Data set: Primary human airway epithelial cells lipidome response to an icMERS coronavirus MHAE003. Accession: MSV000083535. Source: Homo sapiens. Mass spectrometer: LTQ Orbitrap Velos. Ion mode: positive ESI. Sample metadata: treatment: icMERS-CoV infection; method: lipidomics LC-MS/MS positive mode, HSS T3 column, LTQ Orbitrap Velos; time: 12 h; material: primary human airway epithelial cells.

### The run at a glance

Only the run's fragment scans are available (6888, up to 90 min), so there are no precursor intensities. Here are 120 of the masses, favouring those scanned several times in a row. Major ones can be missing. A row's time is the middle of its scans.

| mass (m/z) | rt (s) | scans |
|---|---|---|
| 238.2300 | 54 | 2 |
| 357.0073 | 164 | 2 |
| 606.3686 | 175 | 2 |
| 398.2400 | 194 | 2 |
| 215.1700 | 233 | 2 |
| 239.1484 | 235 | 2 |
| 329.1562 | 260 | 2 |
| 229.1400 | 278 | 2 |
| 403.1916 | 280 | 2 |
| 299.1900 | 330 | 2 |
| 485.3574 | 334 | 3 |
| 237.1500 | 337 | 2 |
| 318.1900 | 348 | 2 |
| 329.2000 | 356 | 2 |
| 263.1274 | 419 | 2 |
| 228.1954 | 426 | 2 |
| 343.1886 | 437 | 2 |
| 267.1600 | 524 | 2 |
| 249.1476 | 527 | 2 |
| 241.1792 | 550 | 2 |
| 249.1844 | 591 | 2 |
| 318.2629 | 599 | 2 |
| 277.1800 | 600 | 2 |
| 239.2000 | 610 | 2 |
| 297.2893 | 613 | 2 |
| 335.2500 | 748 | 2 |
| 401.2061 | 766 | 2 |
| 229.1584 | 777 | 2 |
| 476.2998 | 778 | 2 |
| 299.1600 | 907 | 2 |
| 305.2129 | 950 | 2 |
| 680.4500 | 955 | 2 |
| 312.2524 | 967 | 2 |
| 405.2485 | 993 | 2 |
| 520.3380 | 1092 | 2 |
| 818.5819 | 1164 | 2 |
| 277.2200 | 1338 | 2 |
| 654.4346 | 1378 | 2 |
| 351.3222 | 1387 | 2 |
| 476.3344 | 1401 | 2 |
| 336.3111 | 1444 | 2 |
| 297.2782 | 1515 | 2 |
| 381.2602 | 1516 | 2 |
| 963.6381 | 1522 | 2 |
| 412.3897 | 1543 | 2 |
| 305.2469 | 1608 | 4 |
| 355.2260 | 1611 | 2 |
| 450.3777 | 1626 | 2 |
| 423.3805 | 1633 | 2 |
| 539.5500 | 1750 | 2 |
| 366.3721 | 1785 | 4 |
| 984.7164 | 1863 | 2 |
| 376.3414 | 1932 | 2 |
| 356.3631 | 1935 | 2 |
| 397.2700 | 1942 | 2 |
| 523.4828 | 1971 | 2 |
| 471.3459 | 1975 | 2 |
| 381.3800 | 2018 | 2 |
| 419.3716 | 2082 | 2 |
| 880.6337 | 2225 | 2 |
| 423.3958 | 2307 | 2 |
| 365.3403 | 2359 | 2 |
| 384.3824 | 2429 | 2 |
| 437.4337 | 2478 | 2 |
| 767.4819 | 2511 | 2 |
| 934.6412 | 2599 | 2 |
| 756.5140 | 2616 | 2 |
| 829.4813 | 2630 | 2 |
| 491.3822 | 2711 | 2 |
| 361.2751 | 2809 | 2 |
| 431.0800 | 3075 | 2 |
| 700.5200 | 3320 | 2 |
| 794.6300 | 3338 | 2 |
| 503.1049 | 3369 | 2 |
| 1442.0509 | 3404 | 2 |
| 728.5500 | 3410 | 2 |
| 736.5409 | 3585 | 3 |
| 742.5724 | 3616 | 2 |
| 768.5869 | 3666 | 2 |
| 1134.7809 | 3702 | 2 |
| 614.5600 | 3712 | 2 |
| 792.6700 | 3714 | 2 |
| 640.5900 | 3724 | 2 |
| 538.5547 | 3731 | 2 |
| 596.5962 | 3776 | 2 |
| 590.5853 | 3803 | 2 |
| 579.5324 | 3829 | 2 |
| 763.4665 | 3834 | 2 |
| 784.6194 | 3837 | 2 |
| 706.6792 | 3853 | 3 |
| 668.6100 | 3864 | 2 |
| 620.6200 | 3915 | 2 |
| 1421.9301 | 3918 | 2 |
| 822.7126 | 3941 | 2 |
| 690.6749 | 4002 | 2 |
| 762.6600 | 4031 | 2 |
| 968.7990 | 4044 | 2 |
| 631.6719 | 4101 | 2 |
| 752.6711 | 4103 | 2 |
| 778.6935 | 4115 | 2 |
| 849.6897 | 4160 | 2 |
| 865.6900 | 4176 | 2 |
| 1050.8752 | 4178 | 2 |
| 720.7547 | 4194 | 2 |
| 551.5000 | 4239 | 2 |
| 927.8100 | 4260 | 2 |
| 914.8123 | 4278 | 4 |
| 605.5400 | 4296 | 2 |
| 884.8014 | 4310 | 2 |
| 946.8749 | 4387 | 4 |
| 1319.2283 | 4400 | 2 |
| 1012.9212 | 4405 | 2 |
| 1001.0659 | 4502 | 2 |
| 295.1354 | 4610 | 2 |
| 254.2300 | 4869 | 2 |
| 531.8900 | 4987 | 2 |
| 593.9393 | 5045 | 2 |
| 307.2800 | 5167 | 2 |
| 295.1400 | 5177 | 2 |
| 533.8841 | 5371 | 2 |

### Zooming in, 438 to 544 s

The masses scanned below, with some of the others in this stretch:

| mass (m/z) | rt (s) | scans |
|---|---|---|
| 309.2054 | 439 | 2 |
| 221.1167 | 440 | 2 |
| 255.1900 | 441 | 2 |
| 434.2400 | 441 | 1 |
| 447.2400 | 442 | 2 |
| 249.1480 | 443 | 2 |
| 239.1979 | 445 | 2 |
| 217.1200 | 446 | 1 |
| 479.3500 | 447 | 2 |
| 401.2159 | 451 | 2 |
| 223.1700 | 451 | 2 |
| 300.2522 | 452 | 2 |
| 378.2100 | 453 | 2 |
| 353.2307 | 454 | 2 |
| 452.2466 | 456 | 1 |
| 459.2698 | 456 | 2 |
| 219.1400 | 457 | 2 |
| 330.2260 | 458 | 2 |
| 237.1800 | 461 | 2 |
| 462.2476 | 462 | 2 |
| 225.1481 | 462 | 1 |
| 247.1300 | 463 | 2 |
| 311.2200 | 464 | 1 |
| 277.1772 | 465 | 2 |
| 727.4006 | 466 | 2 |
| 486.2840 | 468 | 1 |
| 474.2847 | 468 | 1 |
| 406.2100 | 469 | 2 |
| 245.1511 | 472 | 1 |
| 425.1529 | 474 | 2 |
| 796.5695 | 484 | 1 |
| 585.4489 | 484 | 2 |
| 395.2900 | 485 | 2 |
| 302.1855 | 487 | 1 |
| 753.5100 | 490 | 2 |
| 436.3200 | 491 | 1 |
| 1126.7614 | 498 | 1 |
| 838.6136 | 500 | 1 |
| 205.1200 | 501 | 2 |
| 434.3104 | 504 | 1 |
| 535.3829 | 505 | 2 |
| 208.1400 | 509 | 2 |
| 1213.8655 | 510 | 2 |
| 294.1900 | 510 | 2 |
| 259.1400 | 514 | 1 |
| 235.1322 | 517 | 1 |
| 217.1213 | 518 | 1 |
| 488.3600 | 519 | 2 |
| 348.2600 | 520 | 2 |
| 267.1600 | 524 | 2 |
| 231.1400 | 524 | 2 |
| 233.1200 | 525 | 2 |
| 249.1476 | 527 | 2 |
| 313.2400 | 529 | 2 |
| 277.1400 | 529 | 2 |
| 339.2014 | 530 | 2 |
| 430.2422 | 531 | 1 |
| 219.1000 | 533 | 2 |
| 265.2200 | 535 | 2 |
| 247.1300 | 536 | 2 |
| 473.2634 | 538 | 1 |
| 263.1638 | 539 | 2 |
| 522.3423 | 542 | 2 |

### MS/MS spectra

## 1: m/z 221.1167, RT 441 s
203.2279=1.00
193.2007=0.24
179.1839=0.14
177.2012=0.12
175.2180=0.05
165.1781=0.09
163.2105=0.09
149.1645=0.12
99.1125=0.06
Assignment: The ion is C13H17O3+. This scan alone may not settle the call. Much of the strong signal is not assigned to this ion.

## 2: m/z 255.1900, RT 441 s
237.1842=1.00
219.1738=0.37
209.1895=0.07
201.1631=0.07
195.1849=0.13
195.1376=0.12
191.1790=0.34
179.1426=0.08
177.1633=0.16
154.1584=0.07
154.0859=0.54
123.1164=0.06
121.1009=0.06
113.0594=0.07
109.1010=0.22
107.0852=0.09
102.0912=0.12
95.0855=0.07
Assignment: By mass alone: 154.1584 C10H20N+, 123.1164 C9H15+, 121.1009 C9H13+, 109.1010 C8H13+, 107.0852 C8H11+, 95.0855 C7H11+.

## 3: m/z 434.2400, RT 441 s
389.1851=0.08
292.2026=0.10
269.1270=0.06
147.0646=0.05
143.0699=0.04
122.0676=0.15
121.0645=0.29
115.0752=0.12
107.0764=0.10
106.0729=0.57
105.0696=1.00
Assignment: Ranked ion formulas (unconfirmed): C19H37N3O6P+, score 0.11. By mass alone: 105.0696 C8H9+.

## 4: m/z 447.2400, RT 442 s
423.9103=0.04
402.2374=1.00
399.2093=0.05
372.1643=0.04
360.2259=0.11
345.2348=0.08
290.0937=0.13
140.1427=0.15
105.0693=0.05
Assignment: By mass alone: 140.1427 C9H18N+, 105.0693 C8H9+.

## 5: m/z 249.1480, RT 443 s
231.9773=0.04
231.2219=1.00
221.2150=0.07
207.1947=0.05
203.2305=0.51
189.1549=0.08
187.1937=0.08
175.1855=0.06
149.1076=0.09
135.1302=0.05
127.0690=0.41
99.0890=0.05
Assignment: The ion is C15H21O3+. This scan alone may not settle the call. Much of the strong signal is not assigned to this ion.

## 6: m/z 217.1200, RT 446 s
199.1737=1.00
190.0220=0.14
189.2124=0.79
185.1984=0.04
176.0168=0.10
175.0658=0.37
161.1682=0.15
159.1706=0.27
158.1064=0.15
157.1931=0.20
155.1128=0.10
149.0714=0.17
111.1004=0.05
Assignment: Tentative composition C14H17O2+. This scan alone may not settle the call. Much of the strong signal is not assigned to this ion.

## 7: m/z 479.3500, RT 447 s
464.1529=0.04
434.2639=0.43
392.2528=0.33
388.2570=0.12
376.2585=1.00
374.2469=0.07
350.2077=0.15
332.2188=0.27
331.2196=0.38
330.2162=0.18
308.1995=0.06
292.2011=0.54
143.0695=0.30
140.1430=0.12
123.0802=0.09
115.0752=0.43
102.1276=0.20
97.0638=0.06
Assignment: By mass alone: 140.1430 C9H18N+, 102.1276 C6H16N+.

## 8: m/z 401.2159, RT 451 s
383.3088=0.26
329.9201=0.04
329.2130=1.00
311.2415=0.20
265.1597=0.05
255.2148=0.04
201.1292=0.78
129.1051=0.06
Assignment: The ion is C20H33O8+. This scan alone may not settle the call. Much of the strong signal is not assigned to this ion.

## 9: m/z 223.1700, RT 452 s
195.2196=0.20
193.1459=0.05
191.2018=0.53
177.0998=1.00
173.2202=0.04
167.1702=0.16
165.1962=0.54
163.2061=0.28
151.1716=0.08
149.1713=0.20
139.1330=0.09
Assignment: Tentative composition C14H23O2+. This scan alone may not settle the call. Much of the strong signal is not assigned to this ion.

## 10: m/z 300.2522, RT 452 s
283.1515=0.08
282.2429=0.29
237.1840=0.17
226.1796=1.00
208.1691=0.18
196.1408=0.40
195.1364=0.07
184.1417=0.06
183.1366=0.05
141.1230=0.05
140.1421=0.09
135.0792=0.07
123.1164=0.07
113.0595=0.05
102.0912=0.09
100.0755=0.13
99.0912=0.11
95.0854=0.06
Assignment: C17H34NO3+; most likely C17H33NO3 as [M+H]+. No structure assigned. Estimated probability 0.73.
Annotated peaks: 282.2429 C17H32NO2+ (loss of H2O) | 237.1840 C15H25O2+ | 226.1796 C13H24NO2+ (loss of C4H10O) | 183.1366 C11H19O2+ | 140.1421 C9H18N+ | 135.0792 C9H11O+ | 123.1164 C9H15+ | 113.0595 C6H9O2+ | 102.0912 C5H12NO+ | 100.0755 C5H10NO+ | 95.0854 C7H11+

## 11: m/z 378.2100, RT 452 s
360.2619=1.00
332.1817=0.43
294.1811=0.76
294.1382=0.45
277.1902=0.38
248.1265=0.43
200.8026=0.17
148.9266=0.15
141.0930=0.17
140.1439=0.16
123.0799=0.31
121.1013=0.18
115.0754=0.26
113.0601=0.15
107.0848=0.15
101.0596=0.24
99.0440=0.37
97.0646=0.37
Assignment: By mass alone: 140.1439 C9H18N+, 121.1013 C9H13+, 115.0754 C6H11O2+, 113.0601 C6H9O2+, 107.0848 C8H11+.

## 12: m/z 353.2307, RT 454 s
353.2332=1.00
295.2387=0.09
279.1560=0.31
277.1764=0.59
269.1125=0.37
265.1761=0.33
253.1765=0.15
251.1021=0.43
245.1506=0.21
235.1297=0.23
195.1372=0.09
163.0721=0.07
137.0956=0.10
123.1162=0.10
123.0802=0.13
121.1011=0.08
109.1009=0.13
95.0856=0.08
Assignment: Tentative composition C20H33O5+. The call may need more than this one scan.

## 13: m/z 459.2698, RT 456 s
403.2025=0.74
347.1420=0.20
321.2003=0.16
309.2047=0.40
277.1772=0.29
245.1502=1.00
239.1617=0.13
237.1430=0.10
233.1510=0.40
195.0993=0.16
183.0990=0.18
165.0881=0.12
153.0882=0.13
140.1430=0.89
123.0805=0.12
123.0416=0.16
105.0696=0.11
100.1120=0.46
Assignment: By mass alone: 140.1430 C9H18N+, 123.0805 C8H11O+, 105.0696 C8H9+, 100.1120 C6H14N+.

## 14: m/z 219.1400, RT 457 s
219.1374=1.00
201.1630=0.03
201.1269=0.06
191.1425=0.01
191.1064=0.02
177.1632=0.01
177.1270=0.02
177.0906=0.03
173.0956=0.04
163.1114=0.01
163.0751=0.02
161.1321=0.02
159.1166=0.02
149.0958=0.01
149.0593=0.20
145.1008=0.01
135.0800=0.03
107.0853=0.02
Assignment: C14H19O2+; most likely C14H18O2 as [M+H]+. No structure assigned. Estimated probability 0.80.
Annotated peaks: 219.1374 C14H19O2+ (precursor) | 201.1269 C14H17O+ (loss of H2O) | 191.1425 C13H19O+ (loss of CO) | 191.1064 C12H15O2+ (loss of C2H4) | 177.1270 C12H17O+ (loss of C2H2O) | 177.0906 C11H13O2+ (loss of C3H6) | 173.0956 C12H13O+ (loss of C2H6O) | 163.1114 C11H15O+ (loss of C3H4O) | 163.0751 C10H11O2+ (loss of C4H8) | 161.1321 C12H17+ (loss of C2H2O2) | 159.1166 C12H15+ (loss of C2H4O2) | 149.0958 C10H13O+ (loss of C4H6O) | 149.0593 C9H9O2+ (loss of C5H10) | 145.1008 C11H13+ (loss of C3H6O2) | 135.0800 C9H11O+ (loss of C5H8O) | 107.0853 C8H11+

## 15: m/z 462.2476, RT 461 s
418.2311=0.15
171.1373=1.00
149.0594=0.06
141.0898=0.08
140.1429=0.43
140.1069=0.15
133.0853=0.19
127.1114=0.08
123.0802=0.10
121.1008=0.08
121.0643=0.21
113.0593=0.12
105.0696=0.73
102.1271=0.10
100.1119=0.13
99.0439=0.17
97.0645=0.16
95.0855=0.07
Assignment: Ranked ion formulas (unconfirmed): C25H36NO7+, score 0.52. If C25H36NO7+: assigned ions: 171.1373 C10H19O2+, 149.0594 C9H9O2+, 141.0898 C8H13O2+, 127.1114 C8H15O+, 123.0802 C8H11O+, 121.1008 C9H13+, 121.0643 C8H9O+, 113.0593 C6H9O2+, 105.0696 C8H9+, 99.0439 C5H7O2+, 97.0645 C6H9O+, 95.0855 C7H11+.

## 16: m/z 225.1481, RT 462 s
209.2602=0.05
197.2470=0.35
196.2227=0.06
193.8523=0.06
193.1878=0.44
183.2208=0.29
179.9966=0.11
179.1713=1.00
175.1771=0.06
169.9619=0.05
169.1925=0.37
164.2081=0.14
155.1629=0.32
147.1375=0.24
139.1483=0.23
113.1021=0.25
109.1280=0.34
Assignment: The ion is C13H21O3+. This scan alone may not settle the call. Much of the strong signal is not assigned to this ion.

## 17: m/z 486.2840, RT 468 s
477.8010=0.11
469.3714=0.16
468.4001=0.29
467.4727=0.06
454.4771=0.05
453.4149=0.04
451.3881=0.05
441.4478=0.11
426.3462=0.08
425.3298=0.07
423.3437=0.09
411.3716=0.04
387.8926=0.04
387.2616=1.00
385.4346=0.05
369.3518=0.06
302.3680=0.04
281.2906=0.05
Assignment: Tentative composition C28H40NO6+.

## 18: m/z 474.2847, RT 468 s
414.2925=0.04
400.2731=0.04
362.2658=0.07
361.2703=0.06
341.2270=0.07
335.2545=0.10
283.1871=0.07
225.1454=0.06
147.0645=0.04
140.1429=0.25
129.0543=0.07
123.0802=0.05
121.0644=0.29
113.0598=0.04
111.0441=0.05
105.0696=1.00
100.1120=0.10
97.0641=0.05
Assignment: Ranked ion formulas (unconfirmed): C22H45NNaO6S+, score 0.11. By mass alone: 140.1429 C9H18N+, 105.0696 C8H9+, 100.1120 C6H14N+.

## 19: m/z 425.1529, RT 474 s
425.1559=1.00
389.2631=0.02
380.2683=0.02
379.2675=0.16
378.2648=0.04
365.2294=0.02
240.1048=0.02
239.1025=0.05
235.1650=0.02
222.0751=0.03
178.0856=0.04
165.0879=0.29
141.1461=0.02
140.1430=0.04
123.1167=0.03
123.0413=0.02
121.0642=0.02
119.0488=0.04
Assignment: By mass alone: 140.1430 C9H18N+, 123.1167 C9H15+.

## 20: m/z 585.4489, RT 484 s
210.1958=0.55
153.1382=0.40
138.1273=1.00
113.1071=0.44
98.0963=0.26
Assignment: By mass alone: 153.1382 C9H17N2+, 138.1273 C9H16N+, 113.1071 C6H13N2+, 98.0963 C6H12N+.

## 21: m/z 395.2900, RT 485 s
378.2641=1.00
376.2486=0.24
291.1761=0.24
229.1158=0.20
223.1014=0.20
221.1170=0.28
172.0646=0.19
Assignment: Tentative composition C22H39N2O4+. Estimated probability 0.74.
Annotated peaks: 378.2641 C22H36NO4+ (loss of NH3) | 221.1170 C13H17O3+

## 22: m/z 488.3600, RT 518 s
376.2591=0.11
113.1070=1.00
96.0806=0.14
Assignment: By mass alone: 113.1070 C6H13N2+, 96.0806 C6H10N+.

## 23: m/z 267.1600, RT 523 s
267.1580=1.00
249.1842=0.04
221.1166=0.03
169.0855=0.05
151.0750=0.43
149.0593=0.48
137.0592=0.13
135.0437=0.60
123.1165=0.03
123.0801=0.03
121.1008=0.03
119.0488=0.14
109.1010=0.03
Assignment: C15H23O4+; most likely C15H22O4 as [M+H]+. No structure assigned. Estimated probability 0.72.
Annotated peaks: 267.1580 C15H23O4+ (precursor) | 221.1166 C13H17O3+ (loss of C2H6O) | 169.0855 C9H13O3+ (loss of C6H10O) | 151.0750 C9H11O2+ | 149.0593 C9H9O2+ | 137.0592 C8H9O2+ | 135.0437 C8H7O2+ | 123.1165 C9H15+ | 123.0801 C8H11O+ | 121.1008 C9H13+ | 119.0488 C8H7O+ | 109.1010 C8H13+

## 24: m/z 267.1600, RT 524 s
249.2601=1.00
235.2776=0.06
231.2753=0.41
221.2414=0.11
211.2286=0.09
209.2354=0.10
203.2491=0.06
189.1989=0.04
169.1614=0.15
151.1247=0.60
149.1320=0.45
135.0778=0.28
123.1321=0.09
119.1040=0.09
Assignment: Tentative composition C15H23O4+. This scan alone may not settle the call. Much of the strong signal is not assigned to this ion.

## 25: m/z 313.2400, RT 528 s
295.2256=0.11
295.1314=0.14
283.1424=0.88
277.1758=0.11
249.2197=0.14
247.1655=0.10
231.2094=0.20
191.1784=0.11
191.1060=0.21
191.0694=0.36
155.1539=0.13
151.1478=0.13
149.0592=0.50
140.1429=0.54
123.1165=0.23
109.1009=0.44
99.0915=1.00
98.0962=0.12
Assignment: By mass alone: 155.1539 C9H19N2+, 151.1478 C11H19+, 140.1429 C9H18N+, 123.1165 C9H15+, 109.1009 C8H13+, 99.0915 C5H11N2+, 98.0962 C6H12N+.

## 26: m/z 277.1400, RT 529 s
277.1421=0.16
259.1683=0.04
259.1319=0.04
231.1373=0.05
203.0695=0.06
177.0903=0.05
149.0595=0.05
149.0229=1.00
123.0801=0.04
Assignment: C16H21O4+; most likely C16H20O4 as [M+H]+. No structure assigned. Estimated probability 0.74.
Annotated peaks: 277.1421 C16H21O4+ (precursor) | 259.1319 C16H19O3+ (loss of H2O) | 231.1373 C15H19O2+ (loss of CH2O2) | 203.0695 C12H11O3+ (loss of C4H10O) | 177.0903 C11H13O2+ | 149.0595 C9H9O2+ | 149.0229 C8H5O3+ | 123.0801 C8H11O+

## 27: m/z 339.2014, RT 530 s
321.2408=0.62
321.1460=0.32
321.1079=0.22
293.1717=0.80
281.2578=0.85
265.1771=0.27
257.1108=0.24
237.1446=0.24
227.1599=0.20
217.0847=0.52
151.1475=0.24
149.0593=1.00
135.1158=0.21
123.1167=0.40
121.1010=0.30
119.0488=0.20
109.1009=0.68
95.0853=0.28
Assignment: By mass alone: 135.1158 C10H15+, 123.1167 C9H15+, 121.1010 C9H13+, 109.1009 C8H13+, 95.0853 C7H11+.

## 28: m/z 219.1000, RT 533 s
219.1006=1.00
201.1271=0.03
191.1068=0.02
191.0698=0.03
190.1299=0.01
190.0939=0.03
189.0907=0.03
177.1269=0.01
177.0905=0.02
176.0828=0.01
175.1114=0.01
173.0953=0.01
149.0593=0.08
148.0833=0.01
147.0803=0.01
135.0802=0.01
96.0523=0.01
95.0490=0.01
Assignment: C13H15O3+; most likely C13H14O3 as [M+H]+. No structure assigned. Estimated probability 0.76.
Annotated peaks: 219.1006 C13H15O3+ (precursor) | 191.1068 C12H15O2+ (loss of CO) | 191.0698 C11H11O3+ (loss of C2H4) | 189.0907 C12H13O2+ (loss of CH2O) | 177.0905 C11H13O2+ (loss of C2H2O) | 176.0828 C11H12O2+• | 175.1114 C12H15O+ (loss of CO2) | 173.0953 C12H13O+ (loss of CH2O2) | 149.0593 C9H9O2+ (loss of C4H6O) | 147.0803 C10H11O+ (loss of C3H4O2) | 135.0802 C9H11O+ (loss of C4H4O2) | 95.0490 C6H7O+

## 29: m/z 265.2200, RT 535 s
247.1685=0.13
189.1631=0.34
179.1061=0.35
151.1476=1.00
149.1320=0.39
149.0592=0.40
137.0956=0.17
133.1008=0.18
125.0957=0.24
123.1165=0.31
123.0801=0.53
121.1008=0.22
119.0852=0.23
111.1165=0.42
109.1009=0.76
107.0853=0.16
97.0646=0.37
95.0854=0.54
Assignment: Unknown.

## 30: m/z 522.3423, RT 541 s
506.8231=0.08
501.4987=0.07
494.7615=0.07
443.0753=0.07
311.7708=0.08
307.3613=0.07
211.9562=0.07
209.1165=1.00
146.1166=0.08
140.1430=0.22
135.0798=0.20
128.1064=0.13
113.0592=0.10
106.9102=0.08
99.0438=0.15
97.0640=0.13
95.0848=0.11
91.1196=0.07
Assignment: Ranked ion formulas (unconfirmed): C29H48NO7+, score 0.25. By mass alone: 140.1430 C9H18N+, 95.0848 C7H11+.

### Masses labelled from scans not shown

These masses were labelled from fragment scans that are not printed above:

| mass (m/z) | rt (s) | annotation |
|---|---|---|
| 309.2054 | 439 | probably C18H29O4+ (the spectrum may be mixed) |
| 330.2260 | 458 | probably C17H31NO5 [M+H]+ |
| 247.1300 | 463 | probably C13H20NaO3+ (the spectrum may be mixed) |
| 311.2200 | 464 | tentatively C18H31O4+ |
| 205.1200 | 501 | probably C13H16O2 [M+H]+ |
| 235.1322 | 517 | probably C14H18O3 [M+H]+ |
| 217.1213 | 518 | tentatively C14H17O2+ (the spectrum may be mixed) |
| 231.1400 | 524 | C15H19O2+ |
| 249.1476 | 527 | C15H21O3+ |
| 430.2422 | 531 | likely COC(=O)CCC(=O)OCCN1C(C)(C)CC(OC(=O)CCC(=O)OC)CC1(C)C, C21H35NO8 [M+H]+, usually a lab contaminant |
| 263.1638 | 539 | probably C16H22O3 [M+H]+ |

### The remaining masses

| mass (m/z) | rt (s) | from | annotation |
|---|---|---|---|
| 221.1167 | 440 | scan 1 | probably C13H17O3+ (the spectrum may be mixed) |
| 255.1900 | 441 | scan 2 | unlabelled |
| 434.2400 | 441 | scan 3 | unlabelled |
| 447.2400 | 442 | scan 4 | unlabelled |
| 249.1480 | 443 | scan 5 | probably C15H21O3+ (the spectrum may be mixed) |
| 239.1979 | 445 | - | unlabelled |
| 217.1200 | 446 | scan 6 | tentatively C14H17O2+ (the spectrum may be mixed) |
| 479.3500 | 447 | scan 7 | unlabelled |
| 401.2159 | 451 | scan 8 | probably C20H33O8+ (the spectrum may be mixed) |
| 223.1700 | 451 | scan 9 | tentatively C14H23O2+ (the spectrum may be mixed) |
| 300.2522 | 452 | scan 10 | probably C17H33NO3 [M+H]+ |
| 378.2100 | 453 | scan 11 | unlabelled |
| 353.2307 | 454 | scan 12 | tentatively C20H33O5+ |
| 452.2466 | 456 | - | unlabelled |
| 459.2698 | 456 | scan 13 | unlabelled |
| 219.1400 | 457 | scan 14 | probably C14H18O2 [M+H]+ |
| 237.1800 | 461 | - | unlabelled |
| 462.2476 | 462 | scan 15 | unlabelled |
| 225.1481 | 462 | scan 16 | probably C13H21O3+ (the spectrum may be mixed) |
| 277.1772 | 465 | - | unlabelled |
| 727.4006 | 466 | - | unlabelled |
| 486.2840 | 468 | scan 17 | tentatively C28H40NO6+ |
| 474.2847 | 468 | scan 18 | unlabelled |
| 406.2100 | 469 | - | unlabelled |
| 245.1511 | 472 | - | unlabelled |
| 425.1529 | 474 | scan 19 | unlabelled |
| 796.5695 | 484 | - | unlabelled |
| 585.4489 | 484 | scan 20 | unlabelled |
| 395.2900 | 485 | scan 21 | tentatively C22H39N2O4+ |
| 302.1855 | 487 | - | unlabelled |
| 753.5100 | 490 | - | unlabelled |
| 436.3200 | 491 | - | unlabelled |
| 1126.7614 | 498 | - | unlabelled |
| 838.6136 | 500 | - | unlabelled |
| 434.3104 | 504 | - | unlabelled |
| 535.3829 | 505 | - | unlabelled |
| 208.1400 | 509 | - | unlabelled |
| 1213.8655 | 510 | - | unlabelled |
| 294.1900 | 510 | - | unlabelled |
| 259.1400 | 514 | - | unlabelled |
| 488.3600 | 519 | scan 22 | unlabelled |
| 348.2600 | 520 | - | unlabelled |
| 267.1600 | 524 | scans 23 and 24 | probably C15H22O4 [M+H]+ |
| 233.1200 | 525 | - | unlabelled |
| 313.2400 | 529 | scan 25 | unlabelled |
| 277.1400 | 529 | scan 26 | probably C16H20O4 [M+H]+ |
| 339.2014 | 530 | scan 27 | unlabelled |
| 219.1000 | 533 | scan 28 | probably C13H14O3 [M+H]+ |
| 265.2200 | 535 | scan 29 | unlabelled |
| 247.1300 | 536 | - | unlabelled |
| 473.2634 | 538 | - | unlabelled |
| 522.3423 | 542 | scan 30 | unlabelled |